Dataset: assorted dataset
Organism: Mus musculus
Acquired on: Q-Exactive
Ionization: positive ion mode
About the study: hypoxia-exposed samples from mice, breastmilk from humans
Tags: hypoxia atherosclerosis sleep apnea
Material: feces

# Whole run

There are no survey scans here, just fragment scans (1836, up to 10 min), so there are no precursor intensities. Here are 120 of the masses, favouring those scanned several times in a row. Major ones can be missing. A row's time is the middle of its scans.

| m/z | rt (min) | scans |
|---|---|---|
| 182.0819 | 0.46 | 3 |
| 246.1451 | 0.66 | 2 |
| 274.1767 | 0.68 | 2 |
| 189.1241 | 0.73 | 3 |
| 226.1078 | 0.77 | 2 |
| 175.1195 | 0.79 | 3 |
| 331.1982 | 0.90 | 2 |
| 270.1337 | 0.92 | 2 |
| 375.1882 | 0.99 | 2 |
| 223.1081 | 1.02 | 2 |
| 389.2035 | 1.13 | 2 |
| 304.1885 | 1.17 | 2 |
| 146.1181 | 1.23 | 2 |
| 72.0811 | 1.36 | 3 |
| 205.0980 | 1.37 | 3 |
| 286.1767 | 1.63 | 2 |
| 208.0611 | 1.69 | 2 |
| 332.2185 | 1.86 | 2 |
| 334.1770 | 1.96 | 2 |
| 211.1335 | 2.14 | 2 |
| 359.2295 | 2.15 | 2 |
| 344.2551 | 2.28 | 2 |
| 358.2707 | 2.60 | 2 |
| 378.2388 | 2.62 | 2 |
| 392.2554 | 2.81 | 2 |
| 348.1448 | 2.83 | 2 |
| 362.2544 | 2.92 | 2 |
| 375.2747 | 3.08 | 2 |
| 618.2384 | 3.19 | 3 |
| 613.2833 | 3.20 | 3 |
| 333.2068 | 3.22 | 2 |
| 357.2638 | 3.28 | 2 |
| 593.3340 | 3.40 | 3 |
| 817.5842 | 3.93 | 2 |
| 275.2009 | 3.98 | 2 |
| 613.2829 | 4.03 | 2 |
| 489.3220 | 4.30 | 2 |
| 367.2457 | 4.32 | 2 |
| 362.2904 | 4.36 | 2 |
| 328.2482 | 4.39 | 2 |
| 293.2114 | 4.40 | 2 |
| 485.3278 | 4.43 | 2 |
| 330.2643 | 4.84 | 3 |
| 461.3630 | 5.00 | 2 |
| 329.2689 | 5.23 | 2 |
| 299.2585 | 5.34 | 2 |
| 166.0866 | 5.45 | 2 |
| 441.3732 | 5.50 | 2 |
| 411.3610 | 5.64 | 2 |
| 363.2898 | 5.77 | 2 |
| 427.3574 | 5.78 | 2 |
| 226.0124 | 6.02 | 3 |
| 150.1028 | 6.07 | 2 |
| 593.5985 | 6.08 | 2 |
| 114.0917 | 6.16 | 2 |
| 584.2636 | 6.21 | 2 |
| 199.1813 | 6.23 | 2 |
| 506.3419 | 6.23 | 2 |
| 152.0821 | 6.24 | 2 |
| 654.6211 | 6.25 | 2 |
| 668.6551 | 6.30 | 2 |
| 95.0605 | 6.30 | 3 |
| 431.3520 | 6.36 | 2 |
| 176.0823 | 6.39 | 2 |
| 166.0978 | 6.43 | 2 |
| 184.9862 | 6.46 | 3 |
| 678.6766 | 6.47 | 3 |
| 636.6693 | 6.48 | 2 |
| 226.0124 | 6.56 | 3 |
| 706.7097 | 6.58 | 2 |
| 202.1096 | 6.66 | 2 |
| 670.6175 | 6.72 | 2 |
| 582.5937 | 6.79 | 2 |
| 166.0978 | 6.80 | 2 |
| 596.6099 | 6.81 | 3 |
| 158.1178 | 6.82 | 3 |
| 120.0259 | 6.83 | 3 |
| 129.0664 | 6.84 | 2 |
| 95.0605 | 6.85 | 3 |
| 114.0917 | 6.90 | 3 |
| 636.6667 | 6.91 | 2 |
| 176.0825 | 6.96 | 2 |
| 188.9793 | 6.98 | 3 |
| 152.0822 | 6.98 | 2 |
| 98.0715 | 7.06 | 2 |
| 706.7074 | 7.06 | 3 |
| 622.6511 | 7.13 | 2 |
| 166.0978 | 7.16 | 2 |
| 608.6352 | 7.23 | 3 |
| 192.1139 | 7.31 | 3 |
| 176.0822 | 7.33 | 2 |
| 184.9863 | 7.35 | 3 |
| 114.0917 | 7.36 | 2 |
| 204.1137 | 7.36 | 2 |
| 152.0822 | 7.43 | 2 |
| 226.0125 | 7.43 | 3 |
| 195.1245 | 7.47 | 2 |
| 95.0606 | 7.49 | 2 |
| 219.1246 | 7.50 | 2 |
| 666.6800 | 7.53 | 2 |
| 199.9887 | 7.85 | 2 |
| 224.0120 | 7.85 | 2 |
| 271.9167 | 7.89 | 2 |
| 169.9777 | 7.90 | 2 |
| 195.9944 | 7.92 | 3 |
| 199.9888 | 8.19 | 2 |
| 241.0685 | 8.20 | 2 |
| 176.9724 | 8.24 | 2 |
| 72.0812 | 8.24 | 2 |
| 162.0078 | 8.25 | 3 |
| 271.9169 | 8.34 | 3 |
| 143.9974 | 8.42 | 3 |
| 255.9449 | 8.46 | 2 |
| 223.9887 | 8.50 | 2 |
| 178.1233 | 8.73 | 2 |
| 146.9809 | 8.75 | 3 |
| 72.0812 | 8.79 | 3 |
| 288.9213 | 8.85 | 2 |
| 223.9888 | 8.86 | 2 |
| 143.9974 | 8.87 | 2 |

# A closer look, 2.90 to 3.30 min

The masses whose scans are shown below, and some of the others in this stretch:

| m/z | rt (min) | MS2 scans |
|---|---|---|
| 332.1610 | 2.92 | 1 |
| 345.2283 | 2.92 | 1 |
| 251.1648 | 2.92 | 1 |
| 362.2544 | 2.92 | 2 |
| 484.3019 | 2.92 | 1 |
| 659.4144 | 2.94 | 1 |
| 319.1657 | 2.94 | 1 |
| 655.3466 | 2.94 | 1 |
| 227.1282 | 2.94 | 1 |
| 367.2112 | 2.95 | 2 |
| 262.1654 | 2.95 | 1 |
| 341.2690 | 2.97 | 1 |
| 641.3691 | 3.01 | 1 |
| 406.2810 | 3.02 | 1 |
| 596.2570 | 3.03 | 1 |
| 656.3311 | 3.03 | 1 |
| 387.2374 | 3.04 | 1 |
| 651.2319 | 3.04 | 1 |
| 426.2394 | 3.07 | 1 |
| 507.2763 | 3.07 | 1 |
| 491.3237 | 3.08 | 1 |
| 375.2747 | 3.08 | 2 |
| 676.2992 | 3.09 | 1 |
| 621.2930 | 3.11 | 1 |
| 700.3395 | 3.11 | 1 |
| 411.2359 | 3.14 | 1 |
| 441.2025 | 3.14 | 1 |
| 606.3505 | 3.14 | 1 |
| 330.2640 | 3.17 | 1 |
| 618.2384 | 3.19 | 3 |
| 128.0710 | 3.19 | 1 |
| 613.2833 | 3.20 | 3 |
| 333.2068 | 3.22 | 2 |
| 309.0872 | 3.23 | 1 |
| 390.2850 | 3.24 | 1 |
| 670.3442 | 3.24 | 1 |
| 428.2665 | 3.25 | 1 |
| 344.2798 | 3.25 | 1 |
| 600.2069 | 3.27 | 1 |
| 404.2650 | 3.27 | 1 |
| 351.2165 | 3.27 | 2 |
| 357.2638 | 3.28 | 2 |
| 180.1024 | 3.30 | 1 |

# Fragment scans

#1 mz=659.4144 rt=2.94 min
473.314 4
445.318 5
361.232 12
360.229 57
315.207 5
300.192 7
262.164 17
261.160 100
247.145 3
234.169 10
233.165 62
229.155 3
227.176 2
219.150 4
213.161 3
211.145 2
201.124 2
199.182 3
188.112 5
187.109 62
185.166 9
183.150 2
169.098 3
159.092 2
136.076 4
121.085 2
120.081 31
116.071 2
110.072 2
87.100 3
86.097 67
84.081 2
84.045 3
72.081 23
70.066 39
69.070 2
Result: C34H55N6O7+; most likely C34H54N6O7 as [M+H]+. No structure assigned. Estimated probability 0.98. Likely class: Polypeptides.
Fragment ions: 70.066 = C4H8N+; 72.081 = C4H10N+; 86.097 = C5H12N+; 120.081 = C8H10N+; 185.166 = C10H21N2O+; 187.109 = C8H15N2O3+; 219.150 = C13H19N2O+; 233.165 = C14H21N2O+; 261.160 = C15H21N2O2+; 300.192 = C14H26N3O4+; 315.207 = C19H27N2O2+; 360.229 = C20H30N3O3+; 473.314 = C26H41N4O4+

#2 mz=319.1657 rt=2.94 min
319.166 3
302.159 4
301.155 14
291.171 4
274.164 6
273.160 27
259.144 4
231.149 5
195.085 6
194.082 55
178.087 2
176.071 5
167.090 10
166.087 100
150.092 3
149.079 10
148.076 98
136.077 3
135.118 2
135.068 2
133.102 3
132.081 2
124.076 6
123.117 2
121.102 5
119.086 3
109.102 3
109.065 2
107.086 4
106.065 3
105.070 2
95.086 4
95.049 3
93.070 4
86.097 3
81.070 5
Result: C17H23N2O4+; most likely C17H22N2O4 as [M+H]+. No structure assigned. Estimated probability 0.92.
Fragment ions: 81.070 = C6H9+; 93.070 = C7H9+; 95.086 = C7H11+; 121.102 = C9H13+; 124.076 = C7H10NO+; 148.076 = C9H10NO+; 166.087 = C9H12NO2+; 176.071 = C10H10NO2+; 194.082 = C10H12NO3+; 231.149 = C14H19N2O+ (C3H4O3 lost); 273.160 = C16H21N2O2+ (CH2O2 lost); 291.171 = C16H23N2O3+ (CO lost); 301.155 = C17H21N2O3+ (H2O lost); 319.166 = precursor

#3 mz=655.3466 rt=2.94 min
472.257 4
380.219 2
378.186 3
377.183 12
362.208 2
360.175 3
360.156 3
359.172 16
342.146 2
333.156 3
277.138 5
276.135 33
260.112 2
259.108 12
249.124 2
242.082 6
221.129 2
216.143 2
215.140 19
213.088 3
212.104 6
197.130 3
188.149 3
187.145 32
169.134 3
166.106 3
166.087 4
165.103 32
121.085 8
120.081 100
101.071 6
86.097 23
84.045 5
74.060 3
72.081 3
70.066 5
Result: C33H47N6O8+; most likely C33H46N6O8 as [M+H]+. No structure assigned. Estimated probability 0.94. Likely class: Carboxylic acids and derivatives.
Fragment ions: 70.066 = C4H8N+; 84.045 = C4H6NO+; 86.097 = C5H12N+; 101.071 = C4H9N2O+; 120.081 = C8H10N+; 165.103 = C9H13N2O+; 166.087 = C9H12NO2+; 187.145 = C9H19N2O2+; 212.104 = C9H14N3O3+; 215.140 = C10H19N2O3+; 242.082 = C14H12NO3+; 259.108 = C14H15N2O3+; 276.135 = C14H18N3O3+; 377.183 = C18H25N4O5+; 472.257 = C24H34N5O5+

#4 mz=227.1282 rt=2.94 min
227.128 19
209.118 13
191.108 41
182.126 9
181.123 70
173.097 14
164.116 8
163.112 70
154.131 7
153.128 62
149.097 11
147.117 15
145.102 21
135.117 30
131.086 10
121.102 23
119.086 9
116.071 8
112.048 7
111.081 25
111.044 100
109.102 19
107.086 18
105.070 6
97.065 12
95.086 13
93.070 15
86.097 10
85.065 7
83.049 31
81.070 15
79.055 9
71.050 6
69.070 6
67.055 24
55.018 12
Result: Composition C12H19O4+; not identified further. May be an in-source fragment. Estimated probability 1.00.
Fragment ions: 55.018 = C3H3O+; 67.055 = C5H7+; 69.070 = C5H9+; 71.050 = C4H7O+; 79.055 = C6H7+; 81.070 = C6H9+; 83.049 = C5H7O+; 85.065 = C5H9O+; 93.070 = C7H9+; 95.086 = C7H11+; 97.065 = C6H9O+; 105.070 = C8H9+; 107.086 = C8H11+; 109.102 = C8H13+; 111.044 = C6H7O2+; 111.081 = C7H11O+; 119.086 = C9H11+; 121.102 = C9H13+; 131.086 = C10H11+; 135.117 = C10H15+ (C2H4O4 lost); 145.102 = C11H13+; 147.117 = C11H15+ (CH4O4 lost); 149.097 = C10H13O+ (C2H6O3 lost); 153.128 = C10H17O+ (C2H2O3 lost); 163.112 = C11H15O+ (CH2O2 + H2O lost); 173.097 = C12H13O+ (3 H2O lost); 181.123 = C11H17O2+ (CH2O2 lost); 191.108 = C12H15O2+ (2 H2O lost); 209.118 = C12H17O3+ (H2O lost); 227.128 = precursor

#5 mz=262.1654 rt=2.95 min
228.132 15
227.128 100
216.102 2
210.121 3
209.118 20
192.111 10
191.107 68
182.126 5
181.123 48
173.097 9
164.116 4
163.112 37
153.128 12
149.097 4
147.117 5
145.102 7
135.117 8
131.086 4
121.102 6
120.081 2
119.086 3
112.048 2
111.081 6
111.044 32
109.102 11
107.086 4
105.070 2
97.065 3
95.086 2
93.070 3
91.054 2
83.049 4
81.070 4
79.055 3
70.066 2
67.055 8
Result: Composition C12H24NO5+; not identified further. Estimated probability 1.00.
Fragment ions: 67.055 = C5H7+; 81.070 = C6H9+; 109.102 = C8H13+; 111.044 = C6H7O2+; 111.081 = C7H11O+; 121.102 = C9H13+; 131.086 = C10H11+; 135.117 = C10H15+; 145.102 = C11H13+; 147.117 = C11H15+; 153.128 = C10H17O+; 163.112 = C11H15O+; 173.097 = C12H13O+; 181.123 = C11H17O2+; 191.107 = C12H15O2+; 209.118 = C12H17O3+ (2 H2O + NH3 lost); 227.128 = C12H19O4+ (H2O + NH3 lost)

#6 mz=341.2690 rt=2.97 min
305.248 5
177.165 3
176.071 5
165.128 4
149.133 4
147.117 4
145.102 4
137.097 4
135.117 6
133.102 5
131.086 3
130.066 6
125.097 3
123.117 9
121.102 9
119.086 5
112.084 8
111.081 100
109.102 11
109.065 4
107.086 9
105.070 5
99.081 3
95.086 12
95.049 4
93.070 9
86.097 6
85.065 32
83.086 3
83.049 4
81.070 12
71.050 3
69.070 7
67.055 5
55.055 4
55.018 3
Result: C20H37O4+; most likely C20H36O4 as [M+H]+. No structure assigned. Estimated probability 0.86.
Fragment ions: 67.055 = C5H7+; 69.070 = C5H9+; 81.070 = C6H9+; 85.065 = C5H9O+; 93.070 = C7H9+; 95.086 = C7H11+; 105.070 = C8H9+; 107.086 = C8H11+; 109.102 = C8H13+; 111.081 = C7H11O+; 119.086 = C9H11+; 121.102 = C9H13+; 123.117 = C9H15+; 133.102 = C10H13+; 135.117 = C10H15+; 145.102 = C11H13+; 147.117 = C11H15+; 305.248 = C20H33O2+ (2 H2O lost)

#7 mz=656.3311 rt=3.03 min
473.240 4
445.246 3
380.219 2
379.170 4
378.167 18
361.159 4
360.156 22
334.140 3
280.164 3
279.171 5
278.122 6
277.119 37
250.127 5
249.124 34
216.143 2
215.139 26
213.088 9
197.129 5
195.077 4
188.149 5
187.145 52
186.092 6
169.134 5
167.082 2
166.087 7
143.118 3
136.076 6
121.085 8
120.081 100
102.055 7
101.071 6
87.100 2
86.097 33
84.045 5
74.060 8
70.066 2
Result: C33H46N5O9+; most likely C33H45N5O9 as [M+H]+. No structure assigned. Estimated probability 1.00. Likely class: Carboxylic acids and derivatives.
Candidates for C33H45N5O9 [M+H]+, with the chance of each: CCC(C)C(NC(=O)C(NC(=O)C(CCC(=O)O)NC(=O)C(N)Cc1ccccc1)C(C)O)C(=O)NC(Cc1ccccc1)C(=O)O (in silico), p=0.07; CC(C)CC(NC(=O)C(NC(=O)C(CCC(=O)O)NC(=O)C(N)Cc1ccccc1)C(C)O)C(=O)NC(Cc1ccccc1)C(=O)O (in silico), p=0.06; something else, p=0.87
Fragment ions: 74.060 = C3H8NO+; 84.045 = C4H6NO+; 86.097 = C5H12N+; 101.071 = C4H9N2O+; 102.055 = C4H8NO2+; 120.081 = C8H10N+; 136.076 = C8H10NO+; 166.087 = C9H12NO2+; 169.134 = C9H17N2O+; 186.092 = C12H12NO+; 187.145 = C9H19N2O2+; 195.077 = C9H11N2O3+; 197.129 = C10H17N2O2+; 213.088 = C9H13N2O4+; 215.139 = C10H19N2O3+; 249.124 = C13H17N2O3+; 277.119 = C14H17N2O4+; 279.171 = C15H23N2O3+; 360.156 = C18H22N3O5+; 378.167 = C18H24N3O6+

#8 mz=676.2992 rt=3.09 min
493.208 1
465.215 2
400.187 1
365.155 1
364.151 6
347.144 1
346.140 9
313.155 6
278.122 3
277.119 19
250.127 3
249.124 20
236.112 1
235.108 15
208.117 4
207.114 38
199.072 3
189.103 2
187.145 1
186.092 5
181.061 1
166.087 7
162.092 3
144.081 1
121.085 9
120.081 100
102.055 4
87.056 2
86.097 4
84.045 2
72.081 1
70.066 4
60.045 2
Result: C35H42N5O9+; most likely C35H41N5O9 as [M+H]+. No structure assigned. Estimated probability 0.99. Likely class: Carboxylic acids and derivatives.
Candidates for C35H41N5O9 [M+H]+, with the chance of each: NC(Cc1ccccc1)C(=O)NC(CCC(=O)O)C(=O)NC(CO)C(=O)NC(Cc1ccccc1)C(=O)NC(Cc1ccccc1)C(=O)O (in silico), p=0.19; NC(CO)C(=O)NC(Cc1ccccc1)C(=O)NC(CCC(=O)O)C(=O)NC(Cc1ccccc1)C(=O)NC(Cc1ccccc1)C(=O)O (in silico), p=0.03; something else, p=0.78
Fragment ions: 86.097 = C5H12N+; 102.055 = C4H8NO2+; 120.081 = C8H10N+; 166.087 = C9H12NO2+; 186.092 = C12H12NO+; 207.114 = C11H15N2O2+; 235.108 = C12H15N2O3+; 249.124 = C13H17N2O3+; 277.119 = C14H17N2O4+; 313.155 = C18H21N2O3+; 346.140 = C17H20N3O5+; 364.151 = C17H22N3O6+

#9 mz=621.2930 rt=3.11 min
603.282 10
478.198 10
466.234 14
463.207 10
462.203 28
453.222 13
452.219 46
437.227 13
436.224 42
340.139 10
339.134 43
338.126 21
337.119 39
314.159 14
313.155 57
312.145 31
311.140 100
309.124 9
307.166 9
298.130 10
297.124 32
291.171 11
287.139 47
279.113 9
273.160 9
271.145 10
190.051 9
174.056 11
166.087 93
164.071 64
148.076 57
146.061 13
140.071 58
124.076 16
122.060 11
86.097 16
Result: C33H41N4O8+; most likely C33H40N4O8 as [M+H]+. No structure assigned. Estimated probability 0.98.
Fragment ions: 86.097 = C5H12N+; 122.060 = C7H8NO+; 124.076 = C7H10NO+; 140.071 = C7H10NO2+; 146.061 = C9H8NO+; 148.076 = C9H10NO+; 164.071 = C9H10NO2+; 166.087 = C9H12NO2+; 174.056 = C10H8NO2+; 190.051 = C10H8NO3+; 271.145 = C16H19N2O2+; 273.160 = C16H21N2O2+; 279.113 = C17H15N2O2+; 287.139 = C16H19N2O3+; 291.171 = C16H23N2O3+; 297.124 = C17H17N2O3+; 307.166 = C16H23N2O4+; 309.124 = C18H17N2O3+; 311.140 = C18H19N2O3+; 313.155 = C18H21N2O3+; 337.119 = C19H17N2O4+; 339.134 = C19H19N2O4+; 436.224 = C25H30N3O4+; 452.219 = C25H30N3O5+; 462.203 = C26H28N3O5+; 466.234 = C26H32N3O5+; 478.198 = C26H28N3O6+; 603.282 = C33H39N4O7+ (H2O lost)

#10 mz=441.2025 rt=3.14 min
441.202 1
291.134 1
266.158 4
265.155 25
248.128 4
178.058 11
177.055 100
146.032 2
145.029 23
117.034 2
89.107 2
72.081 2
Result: Neutral formula C24H28N2O6 ([M+H]+); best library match Diferuloyl putrescine, SMILES C(=Cc1ccc(O)c(OC)c1)C(=O)NCCCCNC(=O)C=Cc1ccc(O)c(OC)c1.
Fragment ions: 117.034 = C8H5O+; 145.029 = C9H5O2+; 177.055 = C10H9O3+ feruloyl acylium; 248.128 = C14H18NO3+ from *CCCCNC(=O)C=Cc1ccc(O)c(OC)c1; 265.155 = C14H21N2O3+ from *NCCCCNC(=O)C=Cc1ccc(O)c(OC)c1; 291.134 = C15H19N2O4+ from *C(=O)NCCCCNC(=O)C=Cc1ccc(O)c(OC)c1; 441.202 = precursor

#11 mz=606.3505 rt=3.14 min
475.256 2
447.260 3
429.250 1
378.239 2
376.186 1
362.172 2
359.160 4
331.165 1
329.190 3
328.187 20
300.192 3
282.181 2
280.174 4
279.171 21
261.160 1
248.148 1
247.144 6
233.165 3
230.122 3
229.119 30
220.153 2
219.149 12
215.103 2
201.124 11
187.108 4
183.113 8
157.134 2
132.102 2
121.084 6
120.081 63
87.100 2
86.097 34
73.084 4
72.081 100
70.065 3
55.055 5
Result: C30H48N5O8+; most likely C30H47N5O8 as [M+H]+. No structure assigned. Estimated probability 0.99.
Fragment ions: 55.055 = C4H7+; 72.081 = C4H10N+; 86.097 = C5H12N+; 120.081 = C8H10N+; 183.113 = C9H15N2O2+; 187.108 = C8H15N2O3+; 201.124 = C9H17N2O3+; 219.149 = C13H19N2O+; 229.119 = C10H17N2O4+; 247.144 = C14H19N2O2+; 279.171 = C15H23N2O3+; 328.187 = C15H26N3O5+

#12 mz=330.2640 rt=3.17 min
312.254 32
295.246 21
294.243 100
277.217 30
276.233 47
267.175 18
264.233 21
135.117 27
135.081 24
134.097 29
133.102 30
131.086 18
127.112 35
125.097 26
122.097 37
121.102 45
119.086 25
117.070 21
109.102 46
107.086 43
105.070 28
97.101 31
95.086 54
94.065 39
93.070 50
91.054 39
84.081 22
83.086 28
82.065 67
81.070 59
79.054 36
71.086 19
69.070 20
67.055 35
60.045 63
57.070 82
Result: C18H36NO4+; most likely C18H35NO4 as [M+H]+. No structure assigned. Estimated probability 0.96.
Fragment ions: 57.070 = C4H9+; 60.045 = C2H6NO+; 67.055 = C5H7+; 69.070 = C5H9+; 71.086 = C5H11+; 79.054 = C6H7+; 81.070 = C6H9+; 82.065 = C5H8N+; 83.086 = C6H11+; 84.081 = C5H10N+; 91.054 = C7H7+; 93.070 = C7H9+; 94.065 = C6H8N+; 95.086 = C7H11+; 97.101 = C7H13+; 105.070 = C8H9+; 107.086 = C8H11+; 109.102 = C8H13+; 117.070 = C9H9+; 119.086 = C9H11+; 121.102 = C9H13+; 122.097 = C8H12N+; 125.097 = C8H13O+; 127.112 = C8H15O+; 131.086 = C10H11+; 133.102 = C10H13+; 134.097 = C9H12N+; 135.081 = C9H11O+; 135.117 = C10H15+; 264.233 = C17H30NO+; 276.233 = C18H30NO+ (3 H2O lost); 277.217 = C18H29O2+ (2 H2O + NH3 lost); 294.243 = C18H32NO2+ (2 H2O lost); 312.254 = C18H34NO3+ (H2O lost)

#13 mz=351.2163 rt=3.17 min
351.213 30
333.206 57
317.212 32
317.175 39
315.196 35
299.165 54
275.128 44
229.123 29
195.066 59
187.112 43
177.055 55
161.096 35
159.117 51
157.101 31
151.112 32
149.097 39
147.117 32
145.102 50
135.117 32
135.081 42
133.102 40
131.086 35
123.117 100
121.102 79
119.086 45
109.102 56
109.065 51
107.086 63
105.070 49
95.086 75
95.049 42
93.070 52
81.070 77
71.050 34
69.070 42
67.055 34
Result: Composition C20H31O5+; not identified further. Estimated probability 0.99.
Candidates for C20H30O5 [M+H]+, with the chance of each: CC1C2=CC(=O)OC2(O)CC2C1C(O)CC1C(C)(CO)CCCC21C, p=0.06; CC1=CC2C(CCC(C)(OO)C=CC(O)C(C)=CC(O)C1=O)C2(C)C, p=0.04; C=C1C(O)CC2C(C)(C)CCCC2(C)C1C1C=C(C=O)CC(O)OO1, p=0.03; something else, p=0.87
Fragment ions: 67.055 = C5H7+; 69.070 = C5H9+; 71.050 = C4H7O+; 81.070 = C6H9+; 93.070 = C7H9+; 95.049 = C6H7O+; 95.086 = C7H11+; 105.070 = C8H9+; 107.086 = C8H11+; 109.065 = C7H9O+; 109.102 = C8H13+; 119.086 = C9H11+; 121.102 = C9H13+; 123.117 = C9H15+; 131.086 = C10H11+; 133.102 = C10H13+; 135.081 = C9H11O+; 135.117 = C10H15+; 145.102 = C11H13+; 147.117 = C11H15+; 149.097 = C10H13O+; 151.112 = C10H15O+; 157.101 = C12H13+; 159.117 = C12H15+; 161.096 = C11H13O+; 177.055 = C10H9O3+; 187.112 = C13H15O+; 195.066 = C10H11O4+; 299.165 = C19H23O3+; 315.196 = C20H27O3+ (2 H2O lost); 317.175 = C19H25O4+; 333.206 = C20H29O4+ (H2O lost)

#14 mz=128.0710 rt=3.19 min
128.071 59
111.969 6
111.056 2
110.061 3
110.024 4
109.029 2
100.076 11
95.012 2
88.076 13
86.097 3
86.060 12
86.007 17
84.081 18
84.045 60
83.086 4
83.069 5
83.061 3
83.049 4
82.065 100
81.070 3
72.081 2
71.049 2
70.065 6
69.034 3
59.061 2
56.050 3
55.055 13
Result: Composition C6H10NO2+; not identified further. Estimated probability 1.00. Likely class: Carboxylic acids and derivatives.
Candidates for C6H11NO3 [M+H-H2O]+, with the chance of each: Allysine, NC(CCCC=O)C(=O)O, p=0.07; 5-oxo-norleucine, CC(=O)CCC(N)C(=O)O, p=0.04; 4-amino-5-oxohexanoic acid, CC(=O)C(N)CCC(=O)O, p=0.04; something else, p=0.85
Fragment ions: 55.055 = C4H7+ (C2H3NO2 lost); 70.065 = C4H8N+ (C2H2O2 lost); 82.065 = C5H8N+ (CH2O2 lost); 83.049 = C5H7O+ (CH3NO lost); 84.045 = C4H6NO+ (C2H4O lost); 84.081 = C5H10N+ (CO2 lost); 86.060 = C4H8NO+ (C2H2O lost); 100.076 = C5H10NO+ (CO lost); 128.071 = precursor

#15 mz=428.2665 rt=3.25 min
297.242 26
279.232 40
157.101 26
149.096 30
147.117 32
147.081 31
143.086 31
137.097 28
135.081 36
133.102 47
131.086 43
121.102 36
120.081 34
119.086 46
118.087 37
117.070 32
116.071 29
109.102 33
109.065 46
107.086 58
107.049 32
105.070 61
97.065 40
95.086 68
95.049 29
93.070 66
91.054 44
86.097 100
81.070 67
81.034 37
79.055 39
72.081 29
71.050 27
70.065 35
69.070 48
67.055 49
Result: Composition C22H38NO7+; not identified further. Estimated probability 1.00.
Fragment ions: 67.055 = C5H7+; 69.070 = C5H9+; 71.050 = C4H7O+; 79.055 = C6H7+; 81.034 = C5H5O+; 81.070 = C6H9+; 91.054 = C7H7+; 93.070 = C7H9+; 95.049 = C6H7O+; 95.086 = C7H11+; 97.065 = C6H9O+; 105.070 = C8H9+; 107.049 = C7H7O+; 107.086 = C8H11+; 109.065 = C7H9O+; 109.102 = C8H13+; 117.070 = C9H9+; 119.086 = C9H11+; 121.102 = C9H13+; 131.086 = C10H11+; 133.102 = C10H13+; 135.081 = C9H11O+; 137.097 = C9H13O+; 143.086 = C11H11+; 147.081 = C10H11O+; 147.117 = C11H15+; 149.096 = C10H13O+; 157.101 = C12H13+; 279.232 = C18H31O2+

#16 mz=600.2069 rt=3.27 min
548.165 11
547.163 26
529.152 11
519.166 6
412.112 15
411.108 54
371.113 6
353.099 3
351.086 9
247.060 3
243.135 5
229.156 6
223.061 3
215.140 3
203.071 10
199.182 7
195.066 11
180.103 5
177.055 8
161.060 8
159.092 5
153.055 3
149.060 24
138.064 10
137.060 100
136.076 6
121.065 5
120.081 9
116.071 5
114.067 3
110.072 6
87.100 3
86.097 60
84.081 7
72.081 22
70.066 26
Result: Composition C30H34NO12+; not identified further. Estimated probability 0.94.
Fragment ions: 121.065 = C8H9O+; 137.060 = C8H9O2+; 149.060 = C9H9O2+; 161.060 = C10H9O2+; 177.055 = C10H9O3+; 180.103 = C10H14NO2+; 195.066 = C10H11O4+; 203.071 = C12H11O3+; 371.113 = C20H19O7+; 411.108 = C22H19O8+; 519.166 = C29H27O9+; 529.152 = C30H25O9+; 547.163 = C30H27O10+ (2 H2O + NH3 lost)

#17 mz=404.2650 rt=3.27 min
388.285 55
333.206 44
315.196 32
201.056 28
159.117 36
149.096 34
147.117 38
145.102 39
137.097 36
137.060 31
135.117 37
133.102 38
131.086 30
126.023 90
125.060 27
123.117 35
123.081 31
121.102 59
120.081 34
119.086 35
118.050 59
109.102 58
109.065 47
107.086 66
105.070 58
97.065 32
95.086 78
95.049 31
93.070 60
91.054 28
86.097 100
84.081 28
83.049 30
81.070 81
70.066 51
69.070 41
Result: Composition C20H38NO7+; not identified further. Estimated probability 0.99.
Fragment ions: 69.070 = C5H9+; 81.070 = C6H9+; 83.049 = C5H7O+; 91.054 = C7H7+; 93.070 = C7H9+; 95.049 = C6H7O+; 95.086 = C7H11+; 97.065 = C6H9O+; 105.070 = C8H9+; 107.086 = C8H11+; 109.065 = C7H9O+; 109.102 = C8H13+; 119.086 = C9H11+; 121.102 = C9H13+; 123.081 = C8H11O+; 123.117 = C9H15+; 125.060 = C7H9O2+; 131.086 = C10H11+; 133.102 = C10H13+; 135.117 = C10H15+; 137.060 = C8H9O2+; 137.097 = C9H13O+; 145.102 = C11H13+; 147.117 = C11H15+; 149.096 = C10H13O+; 159.117 = C12H15+; 201.056 = C12H9O3+; 315.196 = C20H27O3+

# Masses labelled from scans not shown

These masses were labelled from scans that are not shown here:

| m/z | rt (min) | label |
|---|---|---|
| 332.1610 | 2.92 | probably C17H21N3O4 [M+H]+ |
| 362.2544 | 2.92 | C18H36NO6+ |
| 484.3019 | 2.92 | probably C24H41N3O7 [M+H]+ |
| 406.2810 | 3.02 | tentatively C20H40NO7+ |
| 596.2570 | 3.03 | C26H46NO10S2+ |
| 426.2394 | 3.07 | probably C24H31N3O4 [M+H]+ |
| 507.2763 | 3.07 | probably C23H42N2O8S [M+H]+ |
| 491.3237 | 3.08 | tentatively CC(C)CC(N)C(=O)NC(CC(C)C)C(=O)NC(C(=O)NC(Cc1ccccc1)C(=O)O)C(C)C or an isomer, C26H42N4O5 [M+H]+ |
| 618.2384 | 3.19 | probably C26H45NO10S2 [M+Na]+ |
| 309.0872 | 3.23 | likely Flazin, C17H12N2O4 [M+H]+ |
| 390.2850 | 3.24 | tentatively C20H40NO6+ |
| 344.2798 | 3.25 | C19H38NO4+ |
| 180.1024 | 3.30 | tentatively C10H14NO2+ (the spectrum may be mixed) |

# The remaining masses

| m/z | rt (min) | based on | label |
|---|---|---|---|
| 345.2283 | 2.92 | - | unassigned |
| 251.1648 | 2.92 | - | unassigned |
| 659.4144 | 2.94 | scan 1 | probably C34H54N6O7 [M+H]+ |
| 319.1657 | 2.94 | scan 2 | probably C17H22N2O4 [M+H]+ |
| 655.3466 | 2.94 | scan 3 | probably C33H46N6O8 [M+H]+ |
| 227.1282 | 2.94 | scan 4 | C12H19O4+ |
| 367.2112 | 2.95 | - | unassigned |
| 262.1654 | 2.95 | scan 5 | C12H24NO5+ |
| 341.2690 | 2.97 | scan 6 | probably C20H36O4 [M+H]+ |
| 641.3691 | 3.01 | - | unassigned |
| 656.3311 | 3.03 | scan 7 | probably C33H45N5O9 [M+H]+ |
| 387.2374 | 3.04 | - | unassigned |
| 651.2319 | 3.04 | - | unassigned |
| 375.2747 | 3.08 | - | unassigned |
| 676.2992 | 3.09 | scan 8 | probably C35H41N5O9 [M+H]+ |
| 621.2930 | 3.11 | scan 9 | probably C33H40N4O8 [M+H]+ |
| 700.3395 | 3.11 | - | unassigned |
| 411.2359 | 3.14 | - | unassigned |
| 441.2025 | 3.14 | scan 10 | putatively Diferuloyl putrescine, C24H28N2O6 [M+H]+ |
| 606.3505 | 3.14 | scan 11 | probably C30H47N5O8 [M+H]+ |
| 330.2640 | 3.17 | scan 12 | probably C18H35NO4 [M+H]+ |
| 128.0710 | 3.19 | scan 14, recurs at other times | C6H10NO2+ (perhaps background, or a peak's tail) |
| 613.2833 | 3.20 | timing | probably [M+NH4]+ of the molecule that gives 618.2384 (C26H45NO10S2) |
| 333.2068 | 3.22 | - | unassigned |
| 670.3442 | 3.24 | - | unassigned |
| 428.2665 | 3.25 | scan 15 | C22H38NO7+ |
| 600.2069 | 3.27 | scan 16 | C30H34NO12+ |
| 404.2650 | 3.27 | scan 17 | C20H38NO7+ |
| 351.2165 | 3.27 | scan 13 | C20H31O5+ |
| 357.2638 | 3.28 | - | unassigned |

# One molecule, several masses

- At 3.19 min, 2 masses probably come from one molecule, C26H45NO10S2: 618.2384 [M+Na]+ and 613.2833 [M+NH4]+.